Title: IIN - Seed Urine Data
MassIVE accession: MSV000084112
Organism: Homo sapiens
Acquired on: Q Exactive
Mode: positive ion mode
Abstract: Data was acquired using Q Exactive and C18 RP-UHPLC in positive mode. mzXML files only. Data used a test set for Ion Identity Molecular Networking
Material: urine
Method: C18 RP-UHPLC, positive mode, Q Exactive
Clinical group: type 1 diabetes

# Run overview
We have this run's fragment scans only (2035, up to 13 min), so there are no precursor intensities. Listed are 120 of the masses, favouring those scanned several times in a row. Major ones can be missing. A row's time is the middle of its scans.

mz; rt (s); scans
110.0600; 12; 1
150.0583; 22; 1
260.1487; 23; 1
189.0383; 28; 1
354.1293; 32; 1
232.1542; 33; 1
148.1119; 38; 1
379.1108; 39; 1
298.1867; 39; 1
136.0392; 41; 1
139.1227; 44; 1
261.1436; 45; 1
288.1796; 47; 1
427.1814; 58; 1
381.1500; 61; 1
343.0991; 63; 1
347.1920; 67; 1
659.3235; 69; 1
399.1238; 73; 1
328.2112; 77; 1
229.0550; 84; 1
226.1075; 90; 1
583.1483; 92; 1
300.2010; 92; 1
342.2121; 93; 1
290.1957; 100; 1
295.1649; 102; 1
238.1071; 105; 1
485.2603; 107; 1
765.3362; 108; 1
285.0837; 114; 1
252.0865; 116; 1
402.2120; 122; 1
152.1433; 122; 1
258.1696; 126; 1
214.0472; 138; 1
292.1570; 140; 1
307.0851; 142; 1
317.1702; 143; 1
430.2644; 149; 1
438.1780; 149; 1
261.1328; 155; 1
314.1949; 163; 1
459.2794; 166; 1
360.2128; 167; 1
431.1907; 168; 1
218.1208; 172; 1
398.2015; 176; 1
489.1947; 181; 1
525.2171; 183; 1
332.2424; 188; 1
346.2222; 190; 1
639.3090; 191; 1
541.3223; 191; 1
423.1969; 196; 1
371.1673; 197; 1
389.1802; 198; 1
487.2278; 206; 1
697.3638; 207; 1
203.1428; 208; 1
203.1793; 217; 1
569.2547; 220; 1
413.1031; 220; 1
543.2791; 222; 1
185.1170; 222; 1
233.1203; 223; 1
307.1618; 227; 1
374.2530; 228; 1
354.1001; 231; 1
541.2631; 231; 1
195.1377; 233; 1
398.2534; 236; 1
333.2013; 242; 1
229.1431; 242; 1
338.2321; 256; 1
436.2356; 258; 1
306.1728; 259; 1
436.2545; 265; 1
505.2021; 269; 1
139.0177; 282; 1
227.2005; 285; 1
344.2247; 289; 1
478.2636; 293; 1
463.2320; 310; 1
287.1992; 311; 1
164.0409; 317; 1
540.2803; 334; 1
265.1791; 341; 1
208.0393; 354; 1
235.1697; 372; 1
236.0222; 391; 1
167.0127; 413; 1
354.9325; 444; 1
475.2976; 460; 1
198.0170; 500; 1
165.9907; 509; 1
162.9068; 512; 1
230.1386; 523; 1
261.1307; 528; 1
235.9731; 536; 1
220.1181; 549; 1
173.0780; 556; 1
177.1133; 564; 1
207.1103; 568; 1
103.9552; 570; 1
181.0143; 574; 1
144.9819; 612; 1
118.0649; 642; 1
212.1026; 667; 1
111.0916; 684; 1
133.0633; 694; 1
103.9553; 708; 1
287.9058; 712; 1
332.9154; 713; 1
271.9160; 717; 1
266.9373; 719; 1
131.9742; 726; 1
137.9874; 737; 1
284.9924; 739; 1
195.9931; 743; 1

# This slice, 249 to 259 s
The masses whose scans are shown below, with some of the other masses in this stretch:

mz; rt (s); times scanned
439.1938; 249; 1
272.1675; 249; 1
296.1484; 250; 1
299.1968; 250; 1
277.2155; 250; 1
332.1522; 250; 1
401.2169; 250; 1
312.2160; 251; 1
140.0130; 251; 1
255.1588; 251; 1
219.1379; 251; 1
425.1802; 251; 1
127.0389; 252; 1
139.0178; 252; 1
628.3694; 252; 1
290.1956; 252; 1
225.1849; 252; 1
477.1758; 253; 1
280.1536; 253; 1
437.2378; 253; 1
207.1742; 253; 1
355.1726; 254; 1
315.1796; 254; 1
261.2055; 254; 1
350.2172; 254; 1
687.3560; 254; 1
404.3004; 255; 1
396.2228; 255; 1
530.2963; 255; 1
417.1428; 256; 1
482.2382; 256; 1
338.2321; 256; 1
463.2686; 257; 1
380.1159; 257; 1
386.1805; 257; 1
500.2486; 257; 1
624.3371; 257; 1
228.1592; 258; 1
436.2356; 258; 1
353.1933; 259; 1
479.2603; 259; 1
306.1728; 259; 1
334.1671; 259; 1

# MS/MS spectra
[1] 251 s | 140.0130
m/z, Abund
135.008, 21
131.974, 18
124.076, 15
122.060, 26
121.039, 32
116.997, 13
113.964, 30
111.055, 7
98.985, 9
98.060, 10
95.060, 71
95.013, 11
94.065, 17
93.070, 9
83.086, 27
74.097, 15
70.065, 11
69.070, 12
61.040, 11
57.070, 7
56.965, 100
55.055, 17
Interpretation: Not annotated.

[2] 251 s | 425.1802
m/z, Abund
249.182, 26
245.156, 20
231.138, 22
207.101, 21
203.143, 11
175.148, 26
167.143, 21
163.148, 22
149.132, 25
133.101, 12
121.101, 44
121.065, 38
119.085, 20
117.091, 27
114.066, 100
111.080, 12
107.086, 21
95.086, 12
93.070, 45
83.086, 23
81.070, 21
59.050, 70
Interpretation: Tentative composition C21H29O9+. Estimated probability 0.58.
Peak formulas, by exact mass: 59.050 C3H7O+; 81.070 C6H9+; 83.086 C6H11+; 93.070 C7H9+; 95.086 C7H11+; 107.086 C8H11+; 111.080 C7H11O+; 117.091 C6H13O2+; 119.085 C9H11+; 121.065 C8H9O+; 121.101 C9H13+; 133.101 C10H13+; 149.132 C11H17+; 163.148 C12H19+; 167.143 C11H19O+; 175.148 C13H19+; 203.143 C14H19O+; 207.101 C12H15O3+; 231.138 C15H19O2+

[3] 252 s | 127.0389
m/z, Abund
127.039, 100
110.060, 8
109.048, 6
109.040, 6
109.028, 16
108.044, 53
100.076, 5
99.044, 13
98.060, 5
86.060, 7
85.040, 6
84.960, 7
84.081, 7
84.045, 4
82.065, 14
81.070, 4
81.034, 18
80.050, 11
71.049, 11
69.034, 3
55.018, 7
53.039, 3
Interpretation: Precursor loses H2O to 109.028, CO to 99.044, CH2O2 to 81.034. Low-mass fragments fit 109.028 C6H5O2+, 99.044 C5H7O2+, 85.040 C3H5N2O+, 81.034 C5H5O+, 71.049 C4H7O+, 69.034 C4H5O+, 55.018 C3H3O+, 53.039 C4H5+.

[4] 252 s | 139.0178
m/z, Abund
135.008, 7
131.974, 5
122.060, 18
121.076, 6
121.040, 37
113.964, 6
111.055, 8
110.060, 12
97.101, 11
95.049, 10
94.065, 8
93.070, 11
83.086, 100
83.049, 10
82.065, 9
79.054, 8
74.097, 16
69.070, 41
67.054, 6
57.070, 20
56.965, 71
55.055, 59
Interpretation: Low-mass fragments fit 55.055 C4H7+.

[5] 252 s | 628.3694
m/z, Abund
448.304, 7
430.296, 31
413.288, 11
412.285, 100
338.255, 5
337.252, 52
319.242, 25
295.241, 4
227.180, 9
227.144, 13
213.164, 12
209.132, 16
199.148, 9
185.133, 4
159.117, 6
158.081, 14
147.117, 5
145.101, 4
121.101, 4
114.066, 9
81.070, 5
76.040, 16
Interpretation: Likely formula C32H53NO11 ([M+H]+, ion C32H54NO11+). Estimated probability 0.97.
Peak formulas, by exact mass: 76.040 C2H6NO2+; 81.070 C6H9+; 121.101 C9H13+; 145.101 C11H13+; 147.117 C11H15+; 158.081 C7H12NO3+; 159.117 C12H15+; 185.133 C14H17+; 199.148 C15H19+; 209.132 C16H17+; 213.164 C16H21+; 227.144 C16H19O+; 227.180 C17H23+; 295.241 C22H31+; 319.242 C24H31+; 337.252 C24H33O+; 430.296 C26H40NO4+; 448.304 C26H42NO5+
Structure candidates for C32H53NO11 [M+H]+, most likely first: CC(CCC(=O)NCC(=O)O)C1CCC2C3C(O)CC4CC(OC5OC(CO)C(O)C(O)C5O)CCC4(C)C3CC(O)C12C (in silico) (8%); CC(CCC(=O)NCC(=O)O)C1CCC2C3C(O)CC4CC(O)CCC4(C)C3CC(OC3OC(CO)C(O)C(O)C3O)C12C (in silico) (3%); none of these (89%)

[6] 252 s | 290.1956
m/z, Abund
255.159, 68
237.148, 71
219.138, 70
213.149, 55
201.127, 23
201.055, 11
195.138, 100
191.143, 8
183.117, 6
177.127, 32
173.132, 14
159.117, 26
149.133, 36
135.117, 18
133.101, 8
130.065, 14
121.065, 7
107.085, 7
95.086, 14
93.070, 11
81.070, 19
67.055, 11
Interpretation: Ion formula C14H28NO5+; adduct and structure open. Estimated probability 1.00.
Peak formulas, by exact mass: 67.055 C5H7+; 81.070 C6H9+; 93.070 C7H9+; 95.086 C7H11+; 107.085 C8H11+; 121.065 C8H9O+; 133.101 C10H13+; 135.117 C10H15+; 149.133 C11H17+; 159.117 C12H15+; 173.132 C13H17+; 177.127 C12H17O+; 191.143 C13H19O+; 195.138 C12H19O2+; 201.127 C14H17O+; 213.149 C12H21O3+ (loss of C2H7NO2); 219.138 C14H19O2+; 237.148 C14H21O3+ (loss of 2 H2O + NH3); 255.159 C14H23O4+ (loss of H2O + NH3)

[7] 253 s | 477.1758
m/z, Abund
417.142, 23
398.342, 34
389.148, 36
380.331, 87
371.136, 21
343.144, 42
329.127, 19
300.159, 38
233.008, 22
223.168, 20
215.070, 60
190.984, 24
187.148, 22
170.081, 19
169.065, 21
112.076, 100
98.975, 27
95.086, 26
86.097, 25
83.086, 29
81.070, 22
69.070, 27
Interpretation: Low-mass fragments fit 170.081 C8H12NO3+, 112.076 C6H10NO+, 95.086 C7H11+, 86.097 C5H12N+, 83.086 C6H11+, 81.070 C6H9+, 69.070 C5H9+. Possible markers: 86.097 (leucine or isoleucine immonium).

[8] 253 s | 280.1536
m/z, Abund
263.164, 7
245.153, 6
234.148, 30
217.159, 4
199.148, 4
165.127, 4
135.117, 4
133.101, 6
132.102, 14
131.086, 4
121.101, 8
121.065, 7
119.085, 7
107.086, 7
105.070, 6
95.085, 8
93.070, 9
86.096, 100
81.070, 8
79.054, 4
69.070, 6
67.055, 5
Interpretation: Ion formula C15H22NO4+; adduct and structure open. Estimated probability 1.00. Likely class: Carboxylic acids and derivatives.
Peak formulas, by exact mass: 67.055 C5H7+; 69.070 C5H9+; 79.054 C6H7+; 81.070 C6H9+; 86.096 C5H12N+; 93.070 C7H9+; 95.085 C7H11+; 105.070 C8H9+; 107.086 C8H11+; 119.085 C9H11+; 121.065 C8H9O+; 121.101 C9H13+; 131.086 C10H11+; 132.102 C6H14NO2+; 133.101 C10H13+; 135.117 C10H15+; 165.127 C11H17O+; 234.148 C14H20NO2+ (loss of CH2O2)

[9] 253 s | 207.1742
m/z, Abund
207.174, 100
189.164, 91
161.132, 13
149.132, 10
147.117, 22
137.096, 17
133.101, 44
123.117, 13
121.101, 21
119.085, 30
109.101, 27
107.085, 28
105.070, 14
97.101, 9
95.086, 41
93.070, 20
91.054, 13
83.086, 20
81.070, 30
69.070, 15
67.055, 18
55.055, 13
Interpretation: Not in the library, but it fragments like b-Caryophyllene oxide (C=C1CCC2OC2(C)CCC2C1CC2(C)C) offset by -14.0157 = -CH2. Likely C14H22O, observed as [M+H]+. Likely change: one CH2 fewer (demethylated form or lower homolog). The link is tentative.
Peak formulas, by exact mass: 55.055 C4H7+; 67.055 C5H7+; 69.070 C5H9+; 81.070 C6H9+; 83.086 C6H11+; 91.054 C7H7+; 93.070 C7H9+; 95.086 C7H11+; 97.101 C7H13+; 105.070 C8H9+; 107.085 C8H11+; 109.101 C8H13+ (loss of C6H10O); 119.085 C9H11+ (loss of C5H12O); 121.101 C9H13+ (loss of C5H10O); 123.117 C9H15+ (loss of C5H8O); 133.101 C10H13+ (loss of C4H10O); 137.096 C9H13O+ (loss of C5H10); 147.117 C11H15+ (loss of C3H8O); 149.132 C11H17+ (loss of C3H6O); 161.132 C12H17+ (loss of C2H6O); 189.164 C14H21+ (loss of H2O); 207.174 C14H23O+ (precursor)

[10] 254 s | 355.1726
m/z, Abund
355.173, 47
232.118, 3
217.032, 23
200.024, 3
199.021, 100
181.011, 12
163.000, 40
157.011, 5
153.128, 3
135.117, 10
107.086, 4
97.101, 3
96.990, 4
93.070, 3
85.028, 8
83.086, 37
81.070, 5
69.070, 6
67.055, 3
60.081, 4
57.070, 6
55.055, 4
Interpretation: Likely formula C16H28O7 ([M+Na]+, ion C16H28NaO7+). Estimated probability 0.98. Likely class: Organooxygen compounds.
Peak formulas, by exact mass: 57.070 C4H9+; 69.070 C5H9+; 81.070 C6H9+; 83.086 C6H11+; 85.028 C4H5O2+; 135.117 C10H15+; 157.011 C4H6NaO5+; 181.011 C6H6NaO5+; 199.021 C6H8NaO6+; 217.032 C6H10NaO7+; 355.173 C16H28NaO7+ (precursor)
Structure candidates for C16H28O7 [M+Na]+, most likely first: CC1CCC(C(C)C)C(OC2OC(C(=O)O)C(O)C(O)C2O)C1 (42%); none of these (58%)

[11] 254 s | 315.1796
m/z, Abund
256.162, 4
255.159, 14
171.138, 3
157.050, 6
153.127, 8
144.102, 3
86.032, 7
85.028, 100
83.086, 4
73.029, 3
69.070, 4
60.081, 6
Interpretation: Tentative composition C16H27O6+. Another ion of the same compound would help confirm this. Estimated probability 0.81.
Peak formulas, by exact mass: 85.028 C4H5O2+; 153.127 C10H17O+; 157.050 C7H9O4+; 255.159 C14H23O4+ (loss of C2H4O2)

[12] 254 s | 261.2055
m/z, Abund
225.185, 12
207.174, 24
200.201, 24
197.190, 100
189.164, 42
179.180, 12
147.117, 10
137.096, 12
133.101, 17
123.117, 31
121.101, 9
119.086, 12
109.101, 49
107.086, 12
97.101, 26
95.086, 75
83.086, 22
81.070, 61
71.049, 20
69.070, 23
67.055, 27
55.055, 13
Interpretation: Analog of Brassylic acid (O=C(O)CCCCCCCCCCCC(=O)O); mass difference +16.0313, +CH4. So [M+H]+ of C14H28O4. The link is tentative.
Peak formulas, by exact mass: 55.055 C4H7+; 67.055 C5H7+; 69.070 C5H9+; 71.049 C4H7O+; 81.070 C6H9+; 83.086 C6H11+; 95.086 C7H11+; 97.101 C7H13+; 107.086 C8H11+; 109.101 C8H13+; 121.101 C9H13+; 123.117 C9H15+; 147.117 C11H15+; 179.180 C13H23+; 189.164 C14H21+; 197.190 C13H25O+ (loss of CH2O2 + H2O); 207.174 C14H23O+ (loss of 3 H2O); 225.185 C14H25O2+ (loss of 2 H2O)

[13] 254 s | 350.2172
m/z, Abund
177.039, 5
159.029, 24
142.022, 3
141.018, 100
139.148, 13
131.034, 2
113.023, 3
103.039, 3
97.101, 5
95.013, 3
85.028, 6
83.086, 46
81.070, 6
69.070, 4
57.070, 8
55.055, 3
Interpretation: Comes out with scan 10, and together they fit one molecule, C16H28O7, as [M+Na]+ there and [M+NH4]+ here. That would make the ion C16H32NO7+.
Peak formulas, by exact mass: 57.070 C4H9+; 69.070 C5H9+; 81.070 C6H9+; 83.086 C6H11+; 85.028 C4H5O2+; 97.101 C7H13+; 139.148 C10H19+; 141.018 C6H5O4+; 159.029 C6H7O5+; 177.039 C6H9O6+
Structure candidates for C16H28O7 [M+NH4]+, most likely first: CC1CCC(C(C)C)C(OC2OC(C(=O)O)C(O)C(O)C2O)C1 (27%); none of these (73%)

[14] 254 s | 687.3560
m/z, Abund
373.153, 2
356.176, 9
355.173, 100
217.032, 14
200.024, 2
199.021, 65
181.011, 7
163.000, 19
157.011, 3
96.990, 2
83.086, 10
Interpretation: Appears at about the same time as scan 10, and together they fit one molecule, C16H28O7, as [M+Na]+ there and [2M+Na]+ here. The ion is then C32H56NaO14+.
Peak formulas, by exact mass: 83.086 C6H11+; 163.000 C6H4NaO4+; 181.011 C6H6NaO5+; 199.021 C6H8NaO6+; 217.032 C6H10NaO7+; 355.173 C16H28NaO7+

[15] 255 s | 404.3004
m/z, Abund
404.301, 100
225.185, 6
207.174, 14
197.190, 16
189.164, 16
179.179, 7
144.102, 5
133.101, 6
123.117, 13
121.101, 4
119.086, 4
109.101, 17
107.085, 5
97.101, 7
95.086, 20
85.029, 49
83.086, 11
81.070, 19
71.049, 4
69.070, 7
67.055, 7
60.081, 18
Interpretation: acylcarnitine; CAR 14:0;O2; C21H41NO6; [M+H]+.
Peak formulas, by exact mass: 60.081 C3H10N+; 67.055 C5H7+; 69.070 C5H9+; 71.049 C4H7O+; 81.070 C6H9+; 83.086 C6H11+; 85.029 C4H5O2+; 95.086 C7H11+; 97.101 C7H13+; 107.085 C8H11+; 109.101 C8H13+; 119.086 C9H11+; 121.101 C9H13+; 123.117 C9H15+; 133.101 C10H13+; 144.102 C7H14NO2+; 179.179 C13H23+; 189.164 C14H21+; 197.190 C13H25O+; 207.174 C14H23O+; 225.185 C14H25O2+; 404.301 C21H42NO6+ (precursor)

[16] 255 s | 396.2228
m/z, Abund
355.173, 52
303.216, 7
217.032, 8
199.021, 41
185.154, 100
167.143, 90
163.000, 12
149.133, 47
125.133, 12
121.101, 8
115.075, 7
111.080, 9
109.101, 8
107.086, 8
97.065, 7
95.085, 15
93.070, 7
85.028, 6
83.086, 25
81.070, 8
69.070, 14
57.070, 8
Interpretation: Likely formula C17H30O9 ([M+NH4]+, ion C17H34NO9+). Estimated probability 0.95.
Peak formulas, by exact mass: 57.070 C4H9+; 69.070 C5H9+; 81.070 C6H9+; 83.086 C6H11+; 85.028 C4H5O2+; 93.070 C7H9+; 95.085 C7H11+; 97.065 C6H9O+; 107.086 C8H11+; 109.101 C8H13+; 111.080 C7H11O+; 115.075 C6H11O2+; 121.101 C9H13+; 125.133 C9H17+; 149.133 C11H17+; 167.143 C11H19O+; 185.154 C11H21O2+; 303.216 C16H31O5+ (loss of CH3NO4)

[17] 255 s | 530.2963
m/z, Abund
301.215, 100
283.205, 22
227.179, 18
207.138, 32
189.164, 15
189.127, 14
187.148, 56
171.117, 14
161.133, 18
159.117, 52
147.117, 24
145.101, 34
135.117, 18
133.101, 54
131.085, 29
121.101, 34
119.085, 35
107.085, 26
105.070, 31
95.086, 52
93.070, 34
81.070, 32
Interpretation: Tentative composition C26H44NO10+. Estimated probability 0.59.
Peak formulas, by exact mass: 81.070 C6H9+; 93.070 C7H9+; 95.086 C7H11+; 105.070 C8H9+; 107.085 C8H11+; 119.085 C9H11+; 121.101 C9H13+; 131.085 C10H11+; 133.101 C10H13+; 135.117 C10H15+; 145.101 C11H13+; 147.117 C11H15+; 159.117 C12H15+; 161.133 C12H17+; 171.117 C13H15+; 187.148 C14H19+; 189.127 C13H17O+; 189.164 C14H21+; 207.138 C13H19O2+; 227.179 C17H23+; 283.205 C20H27O+; 301.215 C20H29O2+

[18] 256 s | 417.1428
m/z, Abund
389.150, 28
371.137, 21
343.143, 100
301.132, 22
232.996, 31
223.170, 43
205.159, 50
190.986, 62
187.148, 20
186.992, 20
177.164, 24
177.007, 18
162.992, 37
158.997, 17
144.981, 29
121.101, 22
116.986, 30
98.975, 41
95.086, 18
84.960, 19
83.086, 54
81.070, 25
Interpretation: Likely metal adduct ion. Estimated probability 0.57.

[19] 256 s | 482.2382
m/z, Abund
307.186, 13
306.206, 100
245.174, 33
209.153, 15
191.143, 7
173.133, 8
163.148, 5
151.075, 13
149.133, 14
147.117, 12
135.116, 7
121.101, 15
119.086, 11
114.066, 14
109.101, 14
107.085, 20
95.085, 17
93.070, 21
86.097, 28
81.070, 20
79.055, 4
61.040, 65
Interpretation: Ion formula C24H36NO9+; adduct and structure open. Another ion of the same compound would help confirm this. Estimated probability 0.95.
Peak formulas, by exact mass: 79.055 C6H7+; 81.070 C6H9+; 86.097 C5H12N+; 93.070 C7H9+; 95.085 C7H11+; 107.085 C8H11+; 109.101 C8H13+; 119.086 C9H11+; 121.101 C9H13+; 135.116 C10H15+; 147.117 C11H15+; 149.133 C11H17+; 151.075 C9H11O2+; 163.148 C12H19+; 173.133 C13H17+; 191.143 C13H19O+; 209.153 C13H21O2+; 245.174 C13H25O4+; 306.206 C18H28NO3+

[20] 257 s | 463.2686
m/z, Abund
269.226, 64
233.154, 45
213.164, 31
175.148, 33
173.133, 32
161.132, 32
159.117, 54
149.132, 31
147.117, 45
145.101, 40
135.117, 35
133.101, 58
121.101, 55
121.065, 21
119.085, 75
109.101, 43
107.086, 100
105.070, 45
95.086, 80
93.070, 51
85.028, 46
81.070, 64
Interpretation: Tentative composition C26H39O7+. Estimated probability 0.59.
Peak formulas, by exact mass: 81.070 C6H9+; 85.028 C4H5O2+; 93.070 C7H9+; 95.086 C7H11+; 105.070 C8H9+; 107.086 C8H11+; 109.101 C8H13+; 119.085 C9H11+; 121.065 C8H9O+; 121.101 C9H13+; 133.101 C10H13+; 135.117 C10H15+; 145.101 C11H13+; 147.117 C11H15+; 149.132 C11H17+; 159.117 C12H15+; 161.132 C12H17+; 173.133 C13H17+; 175.148 C13H19+; 213.164 C16H21+; 233.154 C15H21O2+; 269.226 C20H29+

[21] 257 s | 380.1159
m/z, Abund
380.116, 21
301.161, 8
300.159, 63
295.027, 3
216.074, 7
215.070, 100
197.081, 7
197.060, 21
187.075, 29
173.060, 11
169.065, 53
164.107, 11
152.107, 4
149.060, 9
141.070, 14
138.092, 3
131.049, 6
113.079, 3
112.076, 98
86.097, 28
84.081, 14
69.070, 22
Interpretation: Likely formula C18H21NO6S ([M+H]+, ion C18H22NO6S+). Estimated probability 0.72.
Peak formulas, by exact mass: 69.070 C5H9+; 84.081 C5H10N+; 86.097 C5H12N+; 112.076 C6H10NO+; 131.049 C9H7O+; 141.070 C11H9+; 149.060 C9H9O2+; 164.107 C10H14NO+; 169.065 C12H9O+; 173.060 C11H9O2+; 187.075 C12H11O2+; 197.060 C13H9O2+; 197.081 C10H13O4+; 215.070 C13H11O3+; 300.159 C18H22NO3+ (loss of SO3); 380.116 C18H22NO6S+ (precursor)
Structure candidates for C18H21NO6S [M+H]+, most likely first: O=C(C=CC=CC=Cc1ccc(OS(=O)(=O)O)c(O)c1)N1CCCCC1 (in silico) (5%); O=C(C=CC=CC=Cc1ccc(O)c(OS(=O)(=O)O)c1)N1CCCCC1 (in silico) (5%); none of these (90%)

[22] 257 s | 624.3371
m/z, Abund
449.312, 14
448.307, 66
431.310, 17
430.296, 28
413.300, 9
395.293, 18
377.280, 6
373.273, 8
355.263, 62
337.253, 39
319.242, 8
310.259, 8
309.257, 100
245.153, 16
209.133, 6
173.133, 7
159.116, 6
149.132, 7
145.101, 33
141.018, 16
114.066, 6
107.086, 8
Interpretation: Likely formula C32H49NO11 ([M+H]+, ion C32H50NO11+). Estimated probability 0.91. Likely class: Steroids and steroid derivatives.
Peak formulas, by exact mass: 107.086 C8H11+; 141.018 C6H5O4+; 145.101 C11H13+; 149.132 C11H17+; 159.116 C12H15+; 173.133 C13H17+; 209.133 C16H17+; 245.153 C16H21O2+; 309.257 C23H33+; 319.242 C24H31+; 337.253 C24H33O+; 355.263 C24H35O2+; 373.273 C24H37O3+; 395.293 C27H39O2+; 430.296 C26H40NO4+; 448.307 C26H42NO5+

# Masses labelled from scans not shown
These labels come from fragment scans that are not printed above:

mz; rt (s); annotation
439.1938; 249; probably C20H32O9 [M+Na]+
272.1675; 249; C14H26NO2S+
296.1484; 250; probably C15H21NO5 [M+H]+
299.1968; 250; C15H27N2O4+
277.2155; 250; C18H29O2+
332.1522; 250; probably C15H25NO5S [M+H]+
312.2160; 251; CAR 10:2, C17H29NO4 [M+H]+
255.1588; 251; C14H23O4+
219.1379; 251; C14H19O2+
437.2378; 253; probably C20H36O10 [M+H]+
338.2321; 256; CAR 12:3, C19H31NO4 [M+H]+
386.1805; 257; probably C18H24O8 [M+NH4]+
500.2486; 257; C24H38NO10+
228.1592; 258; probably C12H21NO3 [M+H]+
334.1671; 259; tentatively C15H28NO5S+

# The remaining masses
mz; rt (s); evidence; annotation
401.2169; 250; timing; probably [M+H-2H2O]+ of the molecule that gives 437.2378 (C20H36O10)
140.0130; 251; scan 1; not assigned
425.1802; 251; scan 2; tentatively C21H29O9+
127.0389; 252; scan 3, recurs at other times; not assigned (perhaps background, or a peak's tail)
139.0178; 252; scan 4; not assigned
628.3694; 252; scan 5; probably C32H53NO11 [M+H]+
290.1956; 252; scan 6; C14H28NO5+
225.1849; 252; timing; probably [M+H-2H2O]+ of the molecule that gives 261.2055 (C14H28O4)
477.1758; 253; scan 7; not assigned
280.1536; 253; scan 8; C15H22NO4+
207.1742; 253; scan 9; probably C14H22O [M+H]+
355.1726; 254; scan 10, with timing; probably [M+Na]+ of the molecule that gives 350.2172 (C16H28O7)
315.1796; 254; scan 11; tentatively C16H27O6+
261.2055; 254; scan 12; probably C14H28O4 [M+H]+
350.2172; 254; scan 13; probably C16H28O7 [M+NH4]+
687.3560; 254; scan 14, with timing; probably [2M+Na]+ of the molecule that gives 350.2172 (C16H28O7)
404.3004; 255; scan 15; CAR 14:0;O2, C21H41NO6 [M+H]+
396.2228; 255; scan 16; probably C17H30O9 [M+NH4]+
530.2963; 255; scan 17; tentatively C26H44NO10+
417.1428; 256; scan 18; probably a metal adduct ion
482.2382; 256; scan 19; probably C24H36NO9+
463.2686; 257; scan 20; tentatively C26H39O7+
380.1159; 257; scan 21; probably C18H21NO6S [M+H]+
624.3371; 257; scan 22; probably C32H49NO11 [M+H]+
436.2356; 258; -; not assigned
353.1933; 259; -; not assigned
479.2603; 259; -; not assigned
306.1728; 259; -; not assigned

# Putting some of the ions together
- At 253 s, 2 masses probably come from one molecule, C20H36O10: 437.2378 [M+H]+ and 401.2169 [M+H-2H2O]+.
- At 254 s, 2 masses probably come from one molecule, C14H28O4: 261.2055 [M+H]+ and 225.1849 [M+H-2H2O]+.
- At 254 s, 3 masses probably come from one molecule, C16H28O7: 350.2172 [M+NH4]+, 355.1726 [M+Na]+ and 687.3560 [2M+Na]+.